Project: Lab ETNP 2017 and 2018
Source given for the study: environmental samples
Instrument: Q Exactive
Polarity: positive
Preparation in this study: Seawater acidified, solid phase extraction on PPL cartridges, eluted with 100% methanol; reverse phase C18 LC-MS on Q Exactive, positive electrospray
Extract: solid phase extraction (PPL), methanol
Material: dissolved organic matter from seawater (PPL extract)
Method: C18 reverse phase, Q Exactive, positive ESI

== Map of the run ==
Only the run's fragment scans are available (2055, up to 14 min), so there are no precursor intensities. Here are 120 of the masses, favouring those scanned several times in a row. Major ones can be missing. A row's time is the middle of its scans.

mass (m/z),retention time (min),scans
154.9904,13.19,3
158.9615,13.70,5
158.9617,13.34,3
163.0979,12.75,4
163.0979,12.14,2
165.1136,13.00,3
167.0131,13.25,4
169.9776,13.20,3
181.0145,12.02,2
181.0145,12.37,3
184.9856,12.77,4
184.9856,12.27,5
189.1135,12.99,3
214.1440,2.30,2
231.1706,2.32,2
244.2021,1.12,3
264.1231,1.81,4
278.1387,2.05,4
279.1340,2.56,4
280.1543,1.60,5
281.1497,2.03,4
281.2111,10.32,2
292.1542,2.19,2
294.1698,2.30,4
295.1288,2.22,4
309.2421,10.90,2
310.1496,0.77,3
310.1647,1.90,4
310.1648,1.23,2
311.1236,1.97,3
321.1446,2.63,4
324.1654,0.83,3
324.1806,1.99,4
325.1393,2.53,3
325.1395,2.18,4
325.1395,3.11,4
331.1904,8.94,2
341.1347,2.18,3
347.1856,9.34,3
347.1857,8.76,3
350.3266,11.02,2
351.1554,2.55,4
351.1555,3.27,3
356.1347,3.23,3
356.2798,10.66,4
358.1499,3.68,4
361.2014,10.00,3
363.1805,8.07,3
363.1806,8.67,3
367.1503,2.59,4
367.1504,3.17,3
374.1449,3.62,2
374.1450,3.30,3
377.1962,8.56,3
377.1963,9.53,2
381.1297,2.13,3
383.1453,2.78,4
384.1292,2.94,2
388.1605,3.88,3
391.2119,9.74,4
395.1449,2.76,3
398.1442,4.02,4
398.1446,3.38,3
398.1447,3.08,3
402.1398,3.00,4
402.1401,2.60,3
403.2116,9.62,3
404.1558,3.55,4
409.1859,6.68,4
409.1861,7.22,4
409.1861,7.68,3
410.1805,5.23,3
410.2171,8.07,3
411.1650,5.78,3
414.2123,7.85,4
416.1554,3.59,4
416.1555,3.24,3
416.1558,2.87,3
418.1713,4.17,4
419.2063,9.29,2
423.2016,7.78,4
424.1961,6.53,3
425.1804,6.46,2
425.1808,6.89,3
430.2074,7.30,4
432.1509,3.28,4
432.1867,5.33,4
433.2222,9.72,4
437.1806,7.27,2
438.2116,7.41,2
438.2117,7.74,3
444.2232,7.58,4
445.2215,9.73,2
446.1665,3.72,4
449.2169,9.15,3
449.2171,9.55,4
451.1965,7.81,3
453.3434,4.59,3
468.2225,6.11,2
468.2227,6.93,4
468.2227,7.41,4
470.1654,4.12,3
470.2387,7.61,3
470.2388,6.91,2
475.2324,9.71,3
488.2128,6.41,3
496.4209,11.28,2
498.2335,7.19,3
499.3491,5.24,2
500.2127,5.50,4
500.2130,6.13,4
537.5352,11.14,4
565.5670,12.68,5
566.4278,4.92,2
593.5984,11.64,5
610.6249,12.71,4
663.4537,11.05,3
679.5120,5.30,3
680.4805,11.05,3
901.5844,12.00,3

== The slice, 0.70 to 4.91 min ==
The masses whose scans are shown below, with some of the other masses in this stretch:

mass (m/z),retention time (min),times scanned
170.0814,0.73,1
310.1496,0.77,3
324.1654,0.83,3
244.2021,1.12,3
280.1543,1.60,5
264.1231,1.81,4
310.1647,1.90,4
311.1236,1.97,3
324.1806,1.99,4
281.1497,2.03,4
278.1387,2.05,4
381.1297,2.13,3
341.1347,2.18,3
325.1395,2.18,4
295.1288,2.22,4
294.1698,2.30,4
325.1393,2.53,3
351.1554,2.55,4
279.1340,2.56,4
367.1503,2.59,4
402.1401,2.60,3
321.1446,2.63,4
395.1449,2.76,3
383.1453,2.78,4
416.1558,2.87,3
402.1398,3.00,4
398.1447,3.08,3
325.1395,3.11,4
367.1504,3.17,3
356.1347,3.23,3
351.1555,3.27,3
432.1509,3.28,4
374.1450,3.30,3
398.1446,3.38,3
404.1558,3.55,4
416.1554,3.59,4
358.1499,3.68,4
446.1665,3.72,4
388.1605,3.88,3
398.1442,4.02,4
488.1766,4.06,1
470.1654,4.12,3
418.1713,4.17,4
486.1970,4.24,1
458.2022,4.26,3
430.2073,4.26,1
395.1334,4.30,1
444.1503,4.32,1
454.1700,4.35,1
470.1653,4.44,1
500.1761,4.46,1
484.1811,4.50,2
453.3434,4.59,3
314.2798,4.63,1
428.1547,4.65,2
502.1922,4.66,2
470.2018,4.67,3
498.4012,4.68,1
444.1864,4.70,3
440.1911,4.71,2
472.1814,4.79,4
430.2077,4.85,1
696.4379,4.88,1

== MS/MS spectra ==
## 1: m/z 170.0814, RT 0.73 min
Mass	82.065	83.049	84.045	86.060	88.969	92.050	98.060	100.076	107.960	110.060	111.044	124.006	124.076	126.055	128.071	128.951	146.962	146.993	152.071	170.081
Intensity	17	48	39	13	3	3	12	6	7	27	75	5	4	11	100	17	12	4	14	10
Assigned product ions: 128.071 C6H10NO2+, 111.044 C6H7O2+. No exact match. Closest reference: 2-Acetamidophenol, CC(=O)Nc1ccccc1O ([M+H]+ 152.0706), shifted by +18.0106 (+H2O). (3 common, 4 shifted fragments) Ion formula C8H12NO3+. The scaffold is a hypothesis.

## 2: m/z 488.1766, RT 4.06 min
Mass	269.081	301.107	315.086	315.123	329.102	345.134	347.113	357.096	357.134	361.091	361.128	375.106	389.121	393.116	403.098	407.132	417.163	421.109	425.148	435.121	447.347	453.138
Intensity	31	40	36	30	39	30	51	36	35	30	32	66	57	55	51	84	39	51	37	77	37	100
Assigned ions: 453.138 C21H25O11+, 407.132 C20H23O9+, 357.134 C20H21O6+, 357.096 C19H17O7+, 347.113 C18H19O7+, 329.102 C18H17O6+. Composition C21H30NO12+; not identified further. (p = 0.96)

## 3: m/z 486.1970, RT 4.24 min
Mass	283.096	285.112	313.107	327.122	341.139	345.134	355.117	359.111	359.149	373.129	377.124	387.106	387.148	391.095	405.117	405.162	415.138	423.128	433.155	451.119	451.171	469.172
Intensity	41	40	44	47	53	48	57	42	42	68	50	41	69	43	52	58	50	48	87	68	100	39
Fragments: 405.117 C20H21O9+, 373.129 C20H21O7+, 355.117 C20H19O6+, 341.139 C20H21O5+. Composition C22H32NO11+; not identified further. (p = 1.00)

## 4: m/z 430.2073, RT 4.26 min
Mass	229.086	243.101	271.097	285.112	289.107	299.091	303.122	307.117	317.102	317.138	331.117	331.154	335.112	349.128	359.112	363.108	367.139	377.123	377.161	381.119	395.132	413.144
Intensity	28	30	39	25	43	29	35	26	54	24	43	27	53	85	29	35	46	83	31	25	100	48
Assigned ions: 349.128 C18H21O7+, 317.102 C17H17O6+. Likely formula C20H28O9 ([M+NH4]+, ion C20H32NO9+). (p = 0.75)

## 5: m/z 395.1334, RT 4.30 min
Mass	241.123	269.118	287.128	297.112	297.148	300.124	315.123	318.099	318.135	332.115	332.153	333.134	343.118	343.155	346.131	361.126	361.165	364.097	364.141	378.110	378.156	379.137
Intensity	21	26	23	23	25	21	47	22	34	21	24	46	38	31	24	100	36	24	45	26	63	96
Composition C19H23O9+; not identified further. This scan alone may not settle the call.

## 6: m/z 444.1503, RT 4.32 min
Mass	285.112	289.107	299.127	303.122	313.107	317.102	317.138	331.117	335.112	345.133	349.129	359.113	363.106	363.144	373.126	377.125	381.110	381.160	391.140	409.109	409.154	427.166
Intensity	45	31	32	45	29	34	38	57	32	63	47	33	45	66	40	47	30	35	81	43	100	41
Peaks explained: 363.106 C18H19O8+, 349.129 C18H21O7+, 331.117 C18H19O6+, 317.138 C18H21O5+, 303.122 C17H19O5+, 285.112 C17H17O4+. Likely formula C19H22O11 ([M+NH4]+, ion C19H26NO11+). (p = 0.93)

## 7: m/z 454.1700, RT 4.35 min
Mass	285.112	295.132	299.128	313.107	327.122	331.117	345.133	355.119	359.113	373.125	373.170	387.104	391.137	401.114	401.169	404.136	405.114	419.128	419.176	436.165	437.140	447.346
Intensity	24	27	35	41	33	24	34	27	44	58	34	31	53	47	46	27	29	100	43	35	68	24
Composition C21H28NO10+; not identified further. This ion alone may not settle the call. (p = 0.91)

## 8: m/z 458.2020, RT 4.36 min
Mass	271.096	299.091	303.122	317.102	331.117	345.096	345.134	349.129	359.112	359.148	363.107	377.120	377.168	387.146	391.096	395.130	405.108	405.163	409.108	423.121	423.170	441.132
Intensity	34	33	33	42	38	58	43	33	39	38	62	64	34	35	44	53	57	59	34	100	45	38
Fragment formulas: 363.107 C18H19O8+, 345.134 C19H21O6+, 345.096 C18H17O7+. Tentative composition C21H32NO10+.

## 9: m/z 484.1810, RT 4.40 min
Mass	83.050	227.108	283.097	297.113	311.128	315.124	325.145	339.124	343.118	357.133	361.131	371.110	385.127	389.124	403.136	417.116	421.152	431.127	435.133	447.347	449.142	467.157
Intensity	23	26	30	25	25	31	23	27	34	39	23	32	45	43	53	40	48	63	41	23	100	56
Fragment formulas: 389.124 C20H21O8+, 385.127 C21H21O7+, 357.133 C20H21O6+, 343.118 C19H19O6+, 339.124 C20H19O5+, 227.108 C15H15O2+. Composition C22H30NO11+; not identified further.

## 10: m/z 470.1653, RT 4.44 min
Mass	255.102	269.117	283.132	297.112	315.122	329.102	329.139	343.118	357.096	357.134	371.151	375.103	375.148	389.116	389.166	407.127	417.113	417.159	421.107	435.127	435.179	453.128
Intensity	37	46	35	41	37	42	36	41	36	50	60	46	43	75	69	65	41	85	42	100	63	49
Tentative composition C21H28NO11+. This ion alone may not settle the call. (p = 0.60)

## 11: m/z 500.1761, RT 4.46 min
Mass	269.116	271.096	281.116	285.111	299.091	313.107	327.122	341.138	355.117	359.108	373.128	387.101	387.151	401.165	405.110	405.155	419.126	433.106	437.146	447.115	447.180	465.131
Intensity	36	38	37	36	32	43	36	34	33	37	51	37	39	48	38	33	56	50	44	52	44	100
Fragment formulas: 437.146 C21H25O10+, 373.128 C20H21O7+, 285.111 C17H17O4+, 271.096 C16H15O4+. Likely formula C22H26O12 ([M+NH4]+, ion C22H30NO12+).

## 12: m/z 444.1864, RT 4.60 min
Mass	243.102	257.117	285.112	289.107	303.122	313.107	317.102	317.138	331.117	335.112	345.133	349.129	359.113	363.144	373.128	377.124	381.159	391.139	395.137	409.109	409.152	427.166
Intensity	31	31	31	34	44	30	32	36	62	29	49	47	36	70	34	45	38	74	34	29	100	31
Assigned product ions: 391.139 C20H23O8+, 377.124 C19H21O8+, 363.144 C19H23O7+, 349.129 C18H21O7+, 345.133 C19H21O6+, 331.117 C18H19O6+. Likely formula C20H26O10 ([M+NH4]+, ion C20H30NO10+). (p = 0.96)

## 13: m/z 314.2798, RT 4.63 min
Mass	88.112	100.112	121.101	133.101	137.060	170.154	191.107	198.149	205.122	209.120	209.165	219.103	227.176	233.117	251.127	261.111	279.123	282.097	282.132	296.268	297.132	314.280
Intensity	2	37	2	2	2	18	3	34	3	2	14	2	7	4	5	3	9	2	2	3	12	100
Fragments: 227.176 C12H23N2O2+, 198.149 C11H20NO2+, 170.154 C10H20NO+, 100.112 C6H14N+. Likely formula C17H35N3O2 ([M+H]+, ion C17H36N3O2+). (p = 0.87).
Chance of each structure for C17H35N3O2 [M+H]+:
- CCCCCNC(=O)CCCCC(=O)NCCCCCCN (in silico) (0.16)
- something else (0.84)

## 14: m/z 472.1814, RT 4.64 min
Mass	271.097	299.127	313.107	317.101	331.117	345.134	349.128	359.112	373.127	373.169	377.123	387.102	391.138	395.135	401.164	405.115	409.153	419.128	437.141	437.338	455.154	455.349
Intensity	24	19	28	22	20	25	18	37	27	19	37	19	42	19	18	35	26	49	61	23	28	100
Assigned ions: 391.138 C20H23O8+, 377.123 C19H21O8+. Likely formula C21H26O11 ([M+NH4]+, ion C21H30NO11+).

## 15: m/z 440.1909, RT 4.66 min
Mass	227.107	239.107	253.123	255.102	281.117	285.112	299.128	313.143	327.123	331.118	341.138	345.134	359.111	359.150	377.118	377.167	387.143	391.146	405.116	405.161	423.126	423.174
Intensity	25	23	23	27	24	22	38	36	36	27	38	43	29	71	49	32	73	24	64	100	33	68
Fragments: 387.143 C21H23O7+, 359.150 C20H23O6+, 345.134 C19H21O6+. Composition C21H30NO9+; not identified further. (p = 0.99)

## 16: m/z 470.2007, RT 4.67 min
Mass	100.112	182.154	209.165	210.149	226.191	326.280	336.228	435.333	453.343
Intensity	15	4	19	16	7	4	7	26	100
Tentative composition C22H32NO10+. This scan alone may not settle the call. Much of the strong signal is not assigned to this ion.

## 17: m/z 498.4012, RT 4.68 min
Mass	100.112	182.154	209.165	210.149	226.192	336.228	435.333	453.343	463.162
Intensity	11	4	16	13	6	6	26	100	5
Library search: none. No formula scored well. Mass differences fit C2H7N to 453.343. Fragments with one fitting formula: 100.112 C6H14N+.

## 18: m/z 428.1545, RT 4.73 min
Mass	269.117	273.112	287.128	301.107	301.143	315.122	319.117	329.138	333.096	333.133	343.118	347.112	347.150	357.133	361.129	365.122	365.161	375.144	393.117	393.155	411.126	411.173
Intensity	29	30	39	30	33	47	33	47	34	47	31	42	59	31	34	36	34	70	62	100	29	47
Fragments: 393.117 C19H21O9+, 333.133 C18H21O6+, 315.122 C18H19O5+. Likely formula C19H22O10 ([M+NH4]+, ion C19H26NO10+). (p = 0.96)

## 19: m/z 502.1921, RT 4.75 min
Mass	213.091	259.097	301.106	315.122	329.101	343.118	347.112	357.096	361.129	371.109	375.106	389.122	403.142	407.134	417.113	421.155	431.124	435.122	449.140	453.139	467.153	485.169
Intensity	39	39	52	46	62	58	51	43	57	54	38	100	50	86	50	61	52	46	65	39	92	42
Fragment formulas: 407.134 C20H23O9+, 389.122 C20H21O8+, 361.129 C19H21O7+, 343.118 C19H19O6+. Likely formula C22H28O12 ([M+NH4]+, ion C22H32NO12+). (p = 0.85).
Chance of each structure for C22H28O12 [M+NH4]+:
- COC(=O)C12OCC34C(CC(C(C)=O)C(C)(CC(=O)O)C3C(O)C1O)OC(=O)C(OC(C)=O)C24 (0.27)
- something else (0.73)

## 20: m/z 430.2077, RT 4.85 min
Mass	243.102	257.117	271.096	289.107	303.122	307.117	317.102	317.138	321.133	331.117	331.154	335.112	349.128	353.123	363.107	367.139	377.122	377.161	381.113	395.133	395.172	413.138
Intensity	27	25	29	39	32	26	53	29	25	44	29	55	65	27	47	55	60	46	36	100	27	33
Assigned ions: 367.139 C18H23O8+, 349.128 C18H21O7+, 335.112 C17H19O7+, 317.102 C17H17O6+. Likely formula C20H28O9 ([M+NH4]+, ion C20H32NO9+). (p = 0.76)

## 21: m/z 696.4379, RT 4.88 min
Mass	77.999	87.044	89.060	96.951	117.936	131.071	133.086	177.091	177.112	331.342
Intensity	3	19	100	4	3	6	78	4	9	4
Fragment formulas: 177.112 C8H17O4+, 133.086 C6H13O3+, 89.060 C4H9O2+, 87.044 C4H7O2+. [M+NH4]+ of C30H62O16, probably HO-PEG15-OH, OCCOCCOCCOCCOCCOCCOCCOCCOCCOCCOCCOCCOCCOCCOCCO. (p = 0.89). Class: Organooxygen compounds.
Chance of each structure for C30H62O16 [M+NH4]+:
- HO-PEG15-OH, OCCOCCOCCOCCOCCOCCOCCOCCOCCOCCOCCOCCOCCOCCOCCO (0.89)
- something else (0.11)

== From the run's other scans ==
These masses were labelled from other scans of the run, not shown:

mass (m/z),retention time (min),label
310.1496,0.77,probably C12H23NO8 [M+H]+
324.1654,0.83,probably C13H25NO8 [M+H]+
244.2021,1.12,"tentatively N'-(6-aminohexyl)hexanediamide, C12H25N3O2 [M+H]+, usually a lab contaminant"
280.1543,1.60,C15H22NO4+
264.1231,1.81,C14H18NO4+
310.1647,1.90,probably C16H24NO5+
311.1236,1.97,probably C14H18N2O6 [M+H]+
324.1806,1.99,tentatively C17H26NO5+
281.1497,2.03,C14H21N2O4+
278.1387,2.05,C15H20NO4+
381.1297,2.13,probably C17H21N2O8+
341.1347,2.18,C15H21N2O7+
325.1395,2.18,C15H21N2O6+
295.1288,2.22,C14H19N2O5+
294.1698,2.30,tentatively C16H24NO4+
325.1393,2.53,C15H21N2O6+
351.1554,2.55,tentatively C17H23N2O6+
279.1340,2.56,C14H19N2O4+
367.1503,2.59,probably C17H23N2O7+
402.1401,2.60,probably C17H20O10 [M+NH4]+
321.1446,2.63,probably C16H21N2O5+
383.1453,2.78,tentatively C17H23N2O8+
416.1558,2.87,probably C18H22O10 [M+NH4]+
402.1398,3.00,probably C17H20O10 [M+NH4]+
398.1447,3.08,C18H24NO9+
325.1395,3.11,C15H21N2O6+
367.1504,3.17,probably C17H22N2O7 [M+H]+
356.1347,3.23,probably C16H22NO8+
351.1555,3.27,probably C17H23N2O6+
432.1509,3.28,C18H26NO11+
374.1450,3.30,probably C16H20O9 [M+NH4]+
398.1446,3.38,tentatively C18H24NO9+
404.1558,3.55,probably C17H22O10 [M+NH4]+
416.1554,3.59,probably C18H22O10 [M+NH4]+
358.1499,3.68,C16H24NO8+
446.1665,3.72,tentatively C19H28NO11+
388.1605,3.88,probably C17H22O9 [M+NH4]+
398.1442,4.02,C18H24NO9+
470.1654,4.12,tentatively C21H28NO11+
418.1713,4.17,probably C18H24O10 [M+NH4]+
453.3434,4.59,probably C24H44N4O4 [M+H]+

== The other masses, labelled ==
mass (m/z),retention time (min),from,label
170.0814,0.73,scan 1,C8H12NO3+
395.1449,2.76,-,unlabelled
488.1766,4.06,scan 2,C21H30NO12+
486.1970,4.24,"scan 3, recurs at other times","C22H32NO11+ (perhaps background, or a peak's tail)"
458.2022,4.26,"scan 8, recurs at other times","tentatively C21H32NO10+ (perhaps background, or a peak's tail)"
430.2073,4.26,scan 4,probably C20H28O9 [M+NH4]+
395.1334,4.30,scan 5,probably C19H23O9+
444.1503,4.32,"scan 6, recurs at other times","probably C19H22O11 [M+NH4]+ (perhaps background, or a peak's tail)"
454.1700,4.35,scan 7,probably C21H28NO10+
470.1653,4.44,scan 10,tentatively C21H28NO11+
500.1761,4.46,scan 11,probably C22H26O12 [M+NH4]+
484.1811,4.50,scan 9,probably C22H30NO11+
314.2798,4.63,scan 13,probably C17H35N3O2 [M+H]+
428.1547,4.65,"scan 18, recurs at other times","probably C19H22O10 [M+NH4]+ (perhaps background, or a peak's tail)"
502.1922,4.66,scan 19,probably C22H28O12 [M+NH4]+
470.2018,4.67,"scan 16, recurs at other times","tentatively C22H32NO10+ (the spectrum may be mixed) (perhaps background, or a peak's tail)"
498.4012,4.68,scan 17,unlabelled
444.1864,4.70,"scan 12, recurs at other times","probably C20H26O10 [M+NH4]+ (perhaps background, or a peak's tail)"
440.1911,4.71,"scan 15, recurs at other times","C21H30NO9+ (perhaps background, or a peak's tail)"
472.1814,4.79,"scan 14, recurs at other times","probably C21H26O11 [M+NH4]+ (perhaps background, or a peak's tail)"
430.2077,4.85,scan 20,probably C20H28O9 [M+NH4]+
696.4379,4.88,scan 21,"likely HO-PEG15-OH, C30H62O16 [M+NH4]+, usually a lab contaminant"